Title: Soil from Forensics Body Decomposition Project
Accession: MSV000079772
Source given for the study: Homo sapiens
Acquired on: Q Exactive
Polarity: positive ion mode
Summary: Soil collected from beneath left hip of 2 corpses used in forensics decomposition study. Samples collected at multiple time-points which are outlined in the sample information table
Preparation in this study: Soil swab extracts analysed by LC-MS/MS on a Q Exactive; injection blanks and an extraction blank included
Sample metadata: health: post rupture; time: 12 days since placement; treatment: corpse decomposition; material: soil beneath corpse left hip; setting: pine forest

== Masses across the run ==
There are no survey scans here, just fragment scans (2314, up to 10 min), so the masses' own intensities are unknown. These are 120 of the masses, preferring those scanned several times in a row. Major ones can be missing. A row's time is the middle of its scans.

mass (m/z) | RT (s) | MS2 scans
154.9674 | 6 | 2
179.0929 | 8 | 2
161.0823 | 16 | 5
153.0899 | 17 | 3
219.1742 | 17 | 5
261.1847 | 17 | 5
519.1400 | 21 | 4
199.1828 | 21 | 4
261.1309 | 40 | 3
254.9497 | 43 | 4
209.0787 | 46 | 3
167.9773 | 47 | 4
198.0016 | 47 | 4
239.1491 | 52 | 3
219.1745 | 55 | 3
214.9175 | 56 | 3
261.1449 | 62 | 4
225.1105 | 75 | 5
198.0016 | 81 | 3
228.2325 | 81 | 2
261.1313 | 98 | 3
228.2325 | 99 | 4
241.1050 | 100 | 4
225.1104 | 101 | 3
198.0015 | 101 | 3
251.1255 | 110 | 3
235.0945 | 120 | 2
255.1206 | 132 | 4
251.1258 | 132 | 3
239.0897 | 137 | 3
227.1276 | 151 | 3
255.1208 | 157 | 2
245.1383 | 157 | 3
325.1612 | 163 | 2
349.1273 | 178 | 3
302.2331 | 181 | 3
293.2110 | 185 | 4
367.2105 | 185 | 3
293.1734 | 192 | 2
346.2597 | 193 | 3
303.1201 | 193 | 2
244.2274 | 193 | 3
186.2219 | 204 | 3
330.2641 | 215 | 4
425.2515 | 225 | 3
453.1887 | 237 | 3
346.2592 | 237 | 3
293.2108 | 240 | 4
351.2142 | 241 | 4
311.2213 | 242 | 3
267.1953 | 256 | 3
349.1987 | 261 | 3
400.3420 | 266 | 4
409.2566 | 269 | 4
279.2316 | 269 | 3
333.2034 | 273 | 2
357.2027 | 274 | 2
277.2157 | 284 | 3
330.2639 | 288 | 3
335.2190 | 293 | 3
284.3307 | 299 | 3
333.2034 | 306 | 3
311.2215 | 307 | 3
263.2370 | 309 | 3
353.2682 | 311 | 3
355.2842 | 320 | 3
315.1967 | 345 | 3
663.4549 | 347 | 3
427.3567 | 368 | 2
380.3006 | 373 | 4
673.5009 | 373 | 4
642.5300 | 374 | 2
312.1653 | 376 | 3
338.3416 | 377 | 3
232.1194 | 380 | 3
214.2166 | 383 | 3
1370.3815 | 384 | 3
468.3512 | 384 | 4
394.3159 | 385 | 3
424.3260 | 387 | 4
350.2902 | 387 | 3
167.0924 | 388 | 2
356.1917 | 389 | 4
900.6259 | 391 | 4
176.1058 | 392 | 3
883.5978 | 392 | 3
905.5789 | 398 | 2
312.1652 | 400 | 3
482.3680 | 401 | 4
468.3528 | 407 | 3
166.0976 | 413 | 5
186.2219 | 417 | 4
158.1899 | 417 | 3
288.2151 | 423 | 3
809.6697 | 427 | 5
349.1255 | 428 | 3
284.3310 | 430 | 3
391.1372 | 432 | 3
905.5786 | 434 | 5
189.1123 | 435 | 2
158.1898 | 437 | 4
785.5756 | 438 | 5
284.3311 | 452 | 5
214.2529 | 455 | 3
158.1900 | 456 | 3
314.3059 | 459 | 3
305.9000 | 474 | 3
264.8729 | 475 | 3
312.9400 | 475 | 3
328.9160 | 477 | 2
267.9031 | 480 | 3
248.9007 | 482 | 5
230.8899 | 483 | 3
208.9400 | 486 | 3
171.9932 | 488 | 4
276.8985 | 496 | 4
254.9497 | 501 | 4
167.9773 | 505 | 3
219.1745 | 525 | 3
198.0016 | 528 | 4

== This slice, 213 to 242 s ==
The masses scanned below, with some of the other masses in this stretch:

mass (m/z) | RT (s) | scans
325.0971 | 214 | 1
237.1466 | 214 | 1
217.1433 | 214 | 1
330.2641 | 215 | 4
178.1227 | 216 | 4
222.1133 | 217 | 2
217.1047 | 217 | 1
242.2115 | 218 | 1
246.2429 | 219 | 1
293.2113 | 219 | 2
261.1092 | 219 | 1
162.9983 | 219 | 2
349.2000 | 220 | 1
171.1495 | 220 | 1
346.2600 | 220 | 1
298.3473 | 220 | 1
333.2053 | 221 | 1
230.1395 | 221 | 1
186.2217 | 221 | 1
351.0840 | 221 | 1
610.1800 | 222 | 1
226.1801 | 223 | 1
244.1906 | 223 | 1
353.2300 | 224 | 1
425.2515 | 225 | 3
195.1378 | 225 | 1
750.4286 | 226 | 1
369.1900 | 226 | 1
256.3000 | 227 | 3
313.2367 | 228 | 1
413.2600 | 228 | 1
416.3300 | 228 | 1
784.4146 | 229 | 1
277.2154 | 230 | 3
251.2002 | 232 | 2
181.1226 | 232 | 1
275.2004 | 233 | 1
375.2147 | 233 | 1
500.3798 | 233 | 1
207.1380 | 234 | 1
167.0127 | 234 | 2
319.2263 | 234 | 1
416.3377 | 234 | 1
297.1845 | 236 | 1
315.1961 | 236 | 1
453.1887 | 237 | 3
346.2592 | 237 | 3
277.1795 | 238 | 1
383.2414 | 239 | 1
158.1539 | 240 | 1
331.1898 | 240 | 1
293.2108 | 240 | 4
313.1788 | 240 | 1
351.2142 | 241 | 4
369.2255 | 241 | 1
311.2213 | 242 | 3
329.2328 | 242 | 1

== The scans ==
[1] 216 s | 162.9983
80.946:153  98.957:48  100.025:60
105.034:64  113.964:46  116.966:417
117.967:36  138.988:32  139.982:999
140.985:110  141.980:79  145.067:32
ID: Reads as inorganic or metal-containing ion. (p = 0.80)

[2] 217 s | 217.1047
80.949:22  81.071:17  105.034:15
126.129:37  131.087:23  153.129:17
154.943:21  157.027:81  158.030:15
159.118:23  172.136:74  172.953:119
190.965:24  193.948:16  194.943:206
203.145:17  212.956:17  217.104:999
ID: Low-mass fragments fit 81.071 C6H9+.

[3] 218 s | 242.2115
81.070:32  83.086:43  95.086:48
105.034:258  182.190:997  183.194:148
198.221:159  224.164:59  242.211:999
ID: Likely formula C14H27NO2 ([M+H]+, ion C14H28NO2+). (p = 0.90).
Annotated peaks: 242.211: C14H28NO2+ precursor; 198.221: C13H28N+ (loss of CO2); 182.190: C12H24N+ (loss of C2H4O2); 95.086: C7H11+; 83.086: C6H11+

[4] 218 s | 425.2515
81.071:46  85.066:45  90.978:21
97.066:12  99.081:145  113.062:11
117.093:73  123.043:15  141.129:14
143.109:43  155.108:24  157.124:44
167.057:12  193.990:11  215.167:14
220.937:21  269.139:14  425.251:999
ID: Low-mass fragments fit 141.129 C9H17O+, 97.066 C6H9O+, 85.066 C5H9O+.

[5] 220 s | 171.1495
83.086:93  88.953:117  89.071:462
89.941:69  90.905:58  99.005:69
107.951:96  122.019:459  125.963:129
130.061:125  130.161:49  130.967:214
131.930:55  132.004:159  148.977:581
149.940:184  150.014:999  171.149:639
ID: Best ion formula, uncertain: C9H19N2O+. This spectrum alone may not be enough to confirm it. Much of the strong signal is not assigned to this ion.

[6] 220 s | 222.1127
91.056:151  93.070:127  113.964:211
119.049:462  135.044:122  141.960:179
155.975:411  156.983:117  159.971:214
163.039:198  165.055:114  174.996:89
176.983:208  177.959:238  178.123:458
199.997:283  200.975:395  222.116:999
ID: Losses from the precursor: CO2 to 178.123, C3H9N to 163.039, C5H7NO3 to 93.070. Low-mass fragments fit 93.070 C7H9+.

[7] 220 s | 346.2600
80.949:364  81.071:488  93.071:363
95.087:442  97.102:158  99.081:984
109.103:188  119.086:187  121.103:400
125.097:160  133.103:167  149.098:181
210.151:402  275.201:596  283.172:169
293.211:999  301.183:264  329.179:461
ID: Best ion formula, uncertain: C18H36NO5+. This scan alone may not settle the call.

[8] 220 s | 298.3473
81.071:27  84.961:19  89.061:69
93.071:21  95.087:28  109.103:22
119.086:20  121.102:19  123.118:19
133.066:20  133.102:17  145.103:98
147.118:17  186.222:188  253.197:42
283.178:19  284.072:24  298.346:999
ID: Best ion formula, uncertain: C20H44N+. This scan alone may not settle the call.

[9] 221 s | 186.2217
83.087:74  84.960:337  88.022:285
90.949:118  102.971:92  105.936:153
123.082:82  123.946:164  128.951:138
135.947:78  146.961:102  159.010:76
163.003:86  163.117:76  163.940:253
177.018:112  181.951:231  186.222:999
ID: Best ion formula, uncertain: C12H28N+. Possibly formed in the source. Much of the strong signal is not assigned to this ion.

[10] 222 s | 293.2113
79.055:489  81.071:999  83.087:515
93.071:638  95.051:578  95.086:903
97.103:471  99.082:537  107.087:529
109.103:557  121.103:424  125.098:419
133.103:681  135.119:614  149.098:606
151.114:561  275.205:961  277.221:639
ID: Low-mass fragments fit 95.086 C7H11+, 81.071 C6H9+, 79.055 C6H7+.

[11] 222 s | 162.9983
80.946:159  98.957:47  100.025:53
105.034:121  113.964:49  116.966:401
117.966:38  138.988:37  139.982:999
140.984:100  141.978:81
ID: Reads as inorganic or metal-containing ion. (p = 0.80)

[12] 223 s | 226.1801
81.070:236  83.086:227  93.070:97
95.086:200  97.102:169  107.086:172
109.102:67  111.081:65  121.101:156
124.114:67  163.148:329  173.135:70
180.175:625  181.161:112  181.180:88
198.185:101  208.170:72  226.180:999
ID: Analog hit: Brassylic acid | O=C(O)CCCCCCCCCCCC(=O)O | [M+H-H2O]+ | delta -0.9840 | +HN -O. Ion formula C13H24NO2+. The formula is firmer than the structure.
Annotated peaks: 226.180: C13H24NO2+ precursor; 208.170: C13H22NO+ (loss of H2O); 180.175: C12H22N+ (loss of CH2O2); 163.148: C12H19+ (loss of CH5NO2); 111.081: C7H11O+; 109.102: C8H13+; 107.086: C8H11+; 97.102: C7H13+; 95.086: C7H11+; 93.070: C7H9+; 83.086: C6H11+; 81.070: C6H9+

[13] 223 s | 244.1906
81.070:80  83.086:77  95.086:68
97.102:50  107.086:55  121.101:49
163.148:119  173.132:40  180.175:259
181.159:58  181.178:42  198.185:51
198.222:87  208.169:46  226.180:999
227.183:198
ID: Likely formula C13H25NO3 ([M+H]+, ion C13H26NO3+). (p = 0.96). Class: Fatty Acyls.
Annotated peaks: 226.180: C13H24NO2+ (loss of H2O); 208.169: C13H22NO+ (loss of 2 H2O); 198.185: C12H24NO+ (loss of CH2O2); 181.159: C12H21O+ (loss of CH5NO2); 180.175: C12H22N+ (loss of CH2O2 + H2O); 173.132: C13H17+; 163.148: C12H19+; 107.086: C8H11+; 97.102: C7H13+; 95.086: C7H11+; 83.086: C6H11+; 81.070: C6H9+
Structure candidates for C13H25NO3 [M+H]+, most likely first: 21% 13-amino-13-oxotridecanoic acid, NC(=O)CCCCCCCCCCCC(=O)O (in silico); 79% not listed

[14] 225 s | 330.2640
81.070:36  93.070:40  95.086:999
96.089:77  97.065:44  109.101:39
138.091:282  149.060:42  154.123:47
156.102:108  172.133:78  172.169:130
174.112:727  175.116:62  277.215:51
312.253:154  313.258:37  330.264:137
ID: Ion formula C18H36NO4+; adduct and structure open. (p = 0.99).
Annotated peaks: 330.264: C18H36NO4+ precursor; 312.253: C18H34NO3+ (loss of H2O); 277.215: C18H29O2+ (loss of 2 H2O + NH3); 174.112: C8H16NO3+; 172.169: C10H22NO+; 172.133: C9H18NO2+; 156.102: C8H14NO2+; 154.123: C9H16NO+; 149.060: C9H9O2+; 138.091: C8H12NO+; 97.065: C6H9O+; 95.086: C7H11+; 93.070: C7H9+

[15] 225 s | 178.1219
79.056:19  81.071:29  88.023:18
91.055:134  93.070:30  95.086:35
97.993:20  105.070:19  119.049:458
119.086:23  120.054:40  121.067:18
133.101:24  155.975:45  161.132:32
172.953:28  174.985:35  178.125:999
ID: Losses from the precursor: C3H9N to 119.049. Low-mass fragments fit 133.101 C10H13+, 119.086 C9H11+, 95.086 C7H11+, 93.070 C7H9+, 91.055 C7H7+, 81.071 C6H9+. Possible markers: 91.055 (benzyl or tropylium). Tentative formulas, best first: C11H16NO+ 0.47.

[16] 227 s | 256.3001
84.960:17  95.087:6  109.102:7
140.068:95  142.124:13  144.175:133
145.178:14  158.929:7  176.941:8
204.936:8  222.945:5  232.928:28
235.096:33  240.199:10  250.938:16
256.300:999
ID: Best ion formula, uncertain: C17H38N+. This scan alone may not settle the call.

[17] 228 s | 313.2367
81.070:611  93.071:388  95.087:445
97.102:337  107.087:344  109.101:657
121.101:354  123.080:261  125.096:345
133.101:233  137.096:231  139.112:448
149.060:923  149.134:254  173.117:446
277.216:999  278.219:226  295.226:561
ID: Ion formula C18H33O4+; adduct and structure open. (p = 1.00).
Annotated peaks: 295.226: C18H31O3+ (loss of H2O); 277.216: C18H29O2+ (loss of 2 H2O); 173.117: C9H17O3+; 149.060: C9H9O2+; 139.112: C9H15O+; 137.096: C9H13O+; 133.101: C10H13+; 125.096: C8H13O+; 123.080: C8H11O+; 109.101: C8H13+; 97.102: C7H13+; 81.070: C6H9+

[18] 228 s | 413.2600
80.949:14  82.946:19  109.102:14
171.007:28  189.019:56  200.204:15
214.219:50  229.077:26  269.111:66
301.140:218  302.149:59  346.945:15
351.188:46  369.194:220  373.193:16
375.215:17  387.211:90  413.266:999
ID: Low-mass fragments fit 109.102 C8H13+.

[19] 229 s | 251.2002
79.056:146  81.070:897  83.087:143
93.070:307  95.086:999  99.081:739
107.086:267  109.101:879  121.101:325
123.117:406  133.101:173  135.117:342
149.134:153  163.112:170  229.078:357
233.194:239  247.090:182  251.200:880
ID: Ion formula C16H27O2+; adduct and structure open. (p = 1.00).
Annotated peaks: 251.200: C16H27O2+ precursor; 163.112: C11H15O+ (loss of C5H12O); 135.117: C10H15+; 133.101: C10H13+; 123.117: C9H15+; 109.101: C8H13+; 107.086: C8H11+; 99.081: C6H11O+; 95.086: C7H11+; 93.070: C7H9+; 81.070: C6H9+

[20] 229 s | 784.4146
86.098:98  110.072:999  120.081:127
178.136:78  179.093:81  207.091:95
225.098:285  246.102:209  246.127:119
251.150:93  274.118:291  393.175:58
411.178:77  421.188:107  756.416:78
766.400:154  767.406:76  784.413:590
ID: Likely formula C41H53N9O7 ([M+H]+, ion C41H54N9O7+). (p = 0.95). Class: Carboxylic acids and derivatives.
Annotated peaks: 784.413: C41H54N9O7+ precursor; 246.102: C16H12N3+; 207.091: C14H11N2+; 120.081: C8H10N+; 110.072: C5H8N3+

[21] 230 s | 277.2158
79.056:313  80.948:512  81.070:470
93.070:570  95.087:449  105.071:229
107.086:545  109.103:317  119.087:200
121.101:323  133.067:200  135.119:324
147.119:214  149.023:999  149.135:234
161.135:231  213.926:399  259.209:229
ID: Low-mass fragments fit 107.086 C8H11+, 93.070 C7H9+, 81.070 C6H9+.

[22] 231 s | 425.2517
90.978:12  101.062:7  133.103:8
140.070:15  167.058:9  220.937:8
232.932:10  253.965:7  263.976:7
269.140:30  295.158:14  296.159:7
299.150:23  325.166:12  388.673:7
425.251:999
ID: Best ion formula, uncertain: C21H38NaO7+. This spectrum alone may not be enough to confirm it.

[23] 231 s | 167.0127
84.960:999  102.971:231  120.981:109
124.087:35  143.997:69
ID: Reads as inorganic or metal-containing ion. (p = 0.80)

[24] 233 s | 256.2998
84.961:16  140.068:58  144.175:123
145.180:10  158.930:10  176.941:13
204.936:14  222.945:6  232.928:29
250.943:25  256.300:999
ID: Ion formula C17H38N+; adduct and structure open. This scan alone may not settle the call.

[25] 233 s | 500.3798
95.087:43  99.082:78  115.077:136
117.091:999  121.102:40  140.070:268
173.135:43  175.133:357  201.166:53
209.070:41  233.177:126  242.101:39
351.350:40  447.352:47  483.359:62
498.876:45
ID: Ion formula C24H54NO9+; adduct and structure open. (p = 1.00). Class: Organooxygen compounds.
Annotated peaks: 233.177: C12H25O4+; 175.133: C9H19O3+; 117.091: C6H13O2+; 99.082: C6H11O+

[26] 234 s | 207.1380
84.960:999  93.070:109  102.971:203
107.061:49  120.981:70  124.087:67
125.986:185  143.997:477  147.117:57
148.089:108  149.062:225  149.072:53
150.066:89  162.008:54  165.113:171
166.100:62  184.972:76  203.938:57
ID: Ion formula C13H19O2+; adduct and structure open. This scan alone may not settle the call. Much of the strong signal is not assigned to this ion.

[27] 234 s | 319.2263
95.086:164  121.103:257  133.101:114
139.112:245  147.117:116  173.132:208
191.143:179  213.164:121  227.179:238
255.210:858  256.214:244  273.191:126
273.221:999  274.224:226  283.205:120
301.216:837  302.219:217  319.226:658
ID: Likely formula C20H30O3 ([M+H]+, ion C20H31O3+). (p = 0.92). Class: Prenol lipids.
Annotated peaks: 319.226: C20H31O3+ precursor; 301.216: C20H29O2+ (loss of H2O); 283.205: C20H27O+ (loss of 2 H2O); 273.221: C19H29O+ (loss of CH2O2); 255.210: C19H27+ (loss of CH2O2 + H2O); 227.179: C17H23+ (loss of C3H8O3); 213.164: C16H21+; 191.143: C13H19O+; 173.132: C13H17+; 147.117: C11H15+; 139.112: C9H15O+; 133.101: C10H13+; 95.086: C7H11+
Structure candidates, most likely first: 23% Isosteviol, CC12CCC3C(CCC4C(C)(C(=O)O)CCCC34C)(CC1=O)C2 as [M+H]+; 12% Steviol, C=C1CC23CCC4C(C)(C(=O)O)CCCC4(C)C2CCC1(O)C3 as [M+H]+; 8% C=C1CCC2C(C)(C(=O)O)CCCC2(C)C1CCC(=CCO)CO as [M+H-H2O]+; 57% not listed

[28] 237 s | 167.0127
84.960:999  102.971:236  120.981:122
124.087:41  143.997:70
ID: Reads as inorganic or metal-containing ion. (p = 0.80)

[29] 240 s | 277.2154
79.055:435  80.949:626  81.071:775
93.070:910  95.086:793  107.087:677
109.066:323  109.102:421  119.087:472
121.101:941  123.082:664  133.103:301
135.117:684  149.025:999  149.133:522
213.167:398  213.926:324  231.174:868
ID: Losses from the precursor: C2H6O to 231.174. Low-mass fragments fit 149.133 C11H17+, 135.117 C10H15+, 109.102 C8H13+, 95.086 C7H11+, 93.070 C7H9+, 81.071 C6H9+, 79.055 C6H7+.

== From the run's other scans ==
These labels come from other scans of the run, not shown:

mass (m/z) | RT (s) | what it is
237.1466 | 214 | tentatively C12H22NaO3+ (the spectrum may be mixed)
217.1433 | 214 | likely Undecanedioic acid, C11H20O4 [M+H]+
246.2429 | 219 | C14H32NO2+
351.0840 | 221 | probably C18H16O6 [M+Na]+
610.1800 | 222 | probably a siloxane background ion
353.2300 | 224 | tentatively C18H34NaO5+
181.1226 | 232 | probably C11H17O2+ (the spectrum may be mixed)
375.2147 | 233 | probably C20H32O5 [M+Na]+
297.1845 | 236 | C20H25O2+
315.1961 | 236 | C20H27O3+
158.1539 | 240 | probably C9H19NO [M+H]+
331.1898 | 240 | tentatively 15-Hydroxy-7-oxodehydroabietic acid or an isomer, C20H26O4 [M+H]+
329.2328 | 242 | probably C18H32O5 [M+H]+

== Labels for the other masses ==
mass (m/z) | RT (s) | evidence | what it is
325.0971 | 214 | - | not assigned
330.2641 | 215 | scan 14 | C18H36NO4+
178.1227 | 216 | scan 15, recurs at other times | not assigned (perhaps background, or a peak's tail)
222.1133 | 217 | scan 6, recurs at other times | not assigned (perhaps background, or a peak's tail)
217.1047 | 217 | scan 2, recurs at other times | not assigned (perhaps background, or a peak's tail)
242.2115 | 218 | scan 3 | probably C14H27NO2 [M+H]+
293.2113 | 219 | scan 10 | not assigned
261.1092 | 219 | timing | probably [M+2Na-H]+ of the molecule that gives 217.1433 (likely Undecanedioic acid)
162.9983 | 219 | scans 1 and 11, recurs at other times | probably an inorganic or metal-containing ion (perhaps background, or a peak's tail)
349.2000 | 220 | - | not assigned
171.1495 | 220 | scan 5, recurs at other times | tentatively C9H19N2O+ (the spectrum may be mixed) (perhaps background, or a peak's tail)
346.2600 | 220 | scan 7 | tentatively C18H36NO5+
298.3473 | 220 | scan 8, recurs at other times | tentatively C20H44N+ (perhaps background, or a peak's tail)
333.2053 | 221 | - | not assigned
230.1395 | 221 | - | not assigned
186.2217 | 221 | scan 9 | tentatively C12H28N+ (the spectrum may be mixed)
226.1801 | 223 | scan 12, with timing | probably [M+H-H2O]+ of the molecule that gives 244.1906 (C13H25NO3)
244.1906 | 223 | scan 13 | probably C13H25NO3 [M+H]+
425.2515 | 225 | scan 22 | tentatively C21H38NaO7+
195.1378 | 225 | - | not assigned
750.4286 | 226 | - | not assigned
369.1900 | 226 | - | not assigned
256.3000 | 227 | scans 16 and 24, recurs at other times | tentatively C17H38N+ (perhaps background, or a peak's tail)
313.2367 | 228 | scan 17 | C18H33O4+
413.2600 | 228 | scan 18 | not assigned
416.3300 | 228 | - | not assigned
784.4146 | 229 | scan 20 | probably C41H53N9O7 [M+H]+
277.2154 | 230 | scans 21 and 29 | not assigned
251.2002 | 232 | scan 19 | C16H27O2+
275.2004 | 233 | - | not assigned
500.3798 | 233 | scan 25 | C24H54NO9+
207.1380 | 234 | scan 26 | probably C13H19O2+ (the spectrum may be mixed)
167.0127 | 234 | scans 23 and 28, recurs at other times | probably an inorganic or metal-containing ion (perhaps background, or a peak's tail)
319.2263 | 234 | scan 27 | probably C20H30O3 [M+H]+
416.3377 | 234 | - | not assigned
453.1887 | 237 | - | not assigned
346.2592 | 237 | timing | probably [M+NH4]+ of the molecule that gives 329.2328 (C18H32O5)
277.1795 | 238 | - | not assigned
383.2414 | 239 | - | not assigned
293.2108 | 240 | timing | probably [M+H-2H2O]+ of the molecule that gives 329.2328 (C18H32O5)
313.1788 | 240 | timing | probably [M+H-H2O]+ of the molecule that gives 331.1898 (tentatively 15-Hydroxy-7-oxodehydroabietic acid or an isomer)
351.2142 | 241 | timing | probably [M+Na]+ of the molecule that gives 329.2328 (C18H32O5)
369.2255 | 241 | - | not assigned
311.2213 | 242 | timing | probably [M+H-H2O]+ of the molecule that gives 329.2328 (C18H32O5)

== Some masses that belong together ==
- At 214 s, 2 masses probably come from one molecule, likely Undecanedioic acid (C11H20O4): 217.1433 [M+H]+ and 261.1092 [M+2Na-H]+.
- At 223 s, 2 masses probably come from one molecule, C13H25NO3: 244.1906 [M+H]+ and 226.1801 [M+H-H2O]+.
- At 240 s, 2 masses probably come from one molecule, tentatively 15-Hydroxy-7-oxodehydroabietic acid or an isomer (C20H26O4): 331.1898 [M+H]+ and 313.1788 [M+H-H2O]+.
- At 242 s, 5 masses probably come from one molecule, C18H32O5: 329.2328 [M+H]+, 351.2142 [M+Na]+, 346.2592 [M+NH4]+, 311.2213 [M+H-H2O]+ and 293.2108 [M+H-2H2O]+.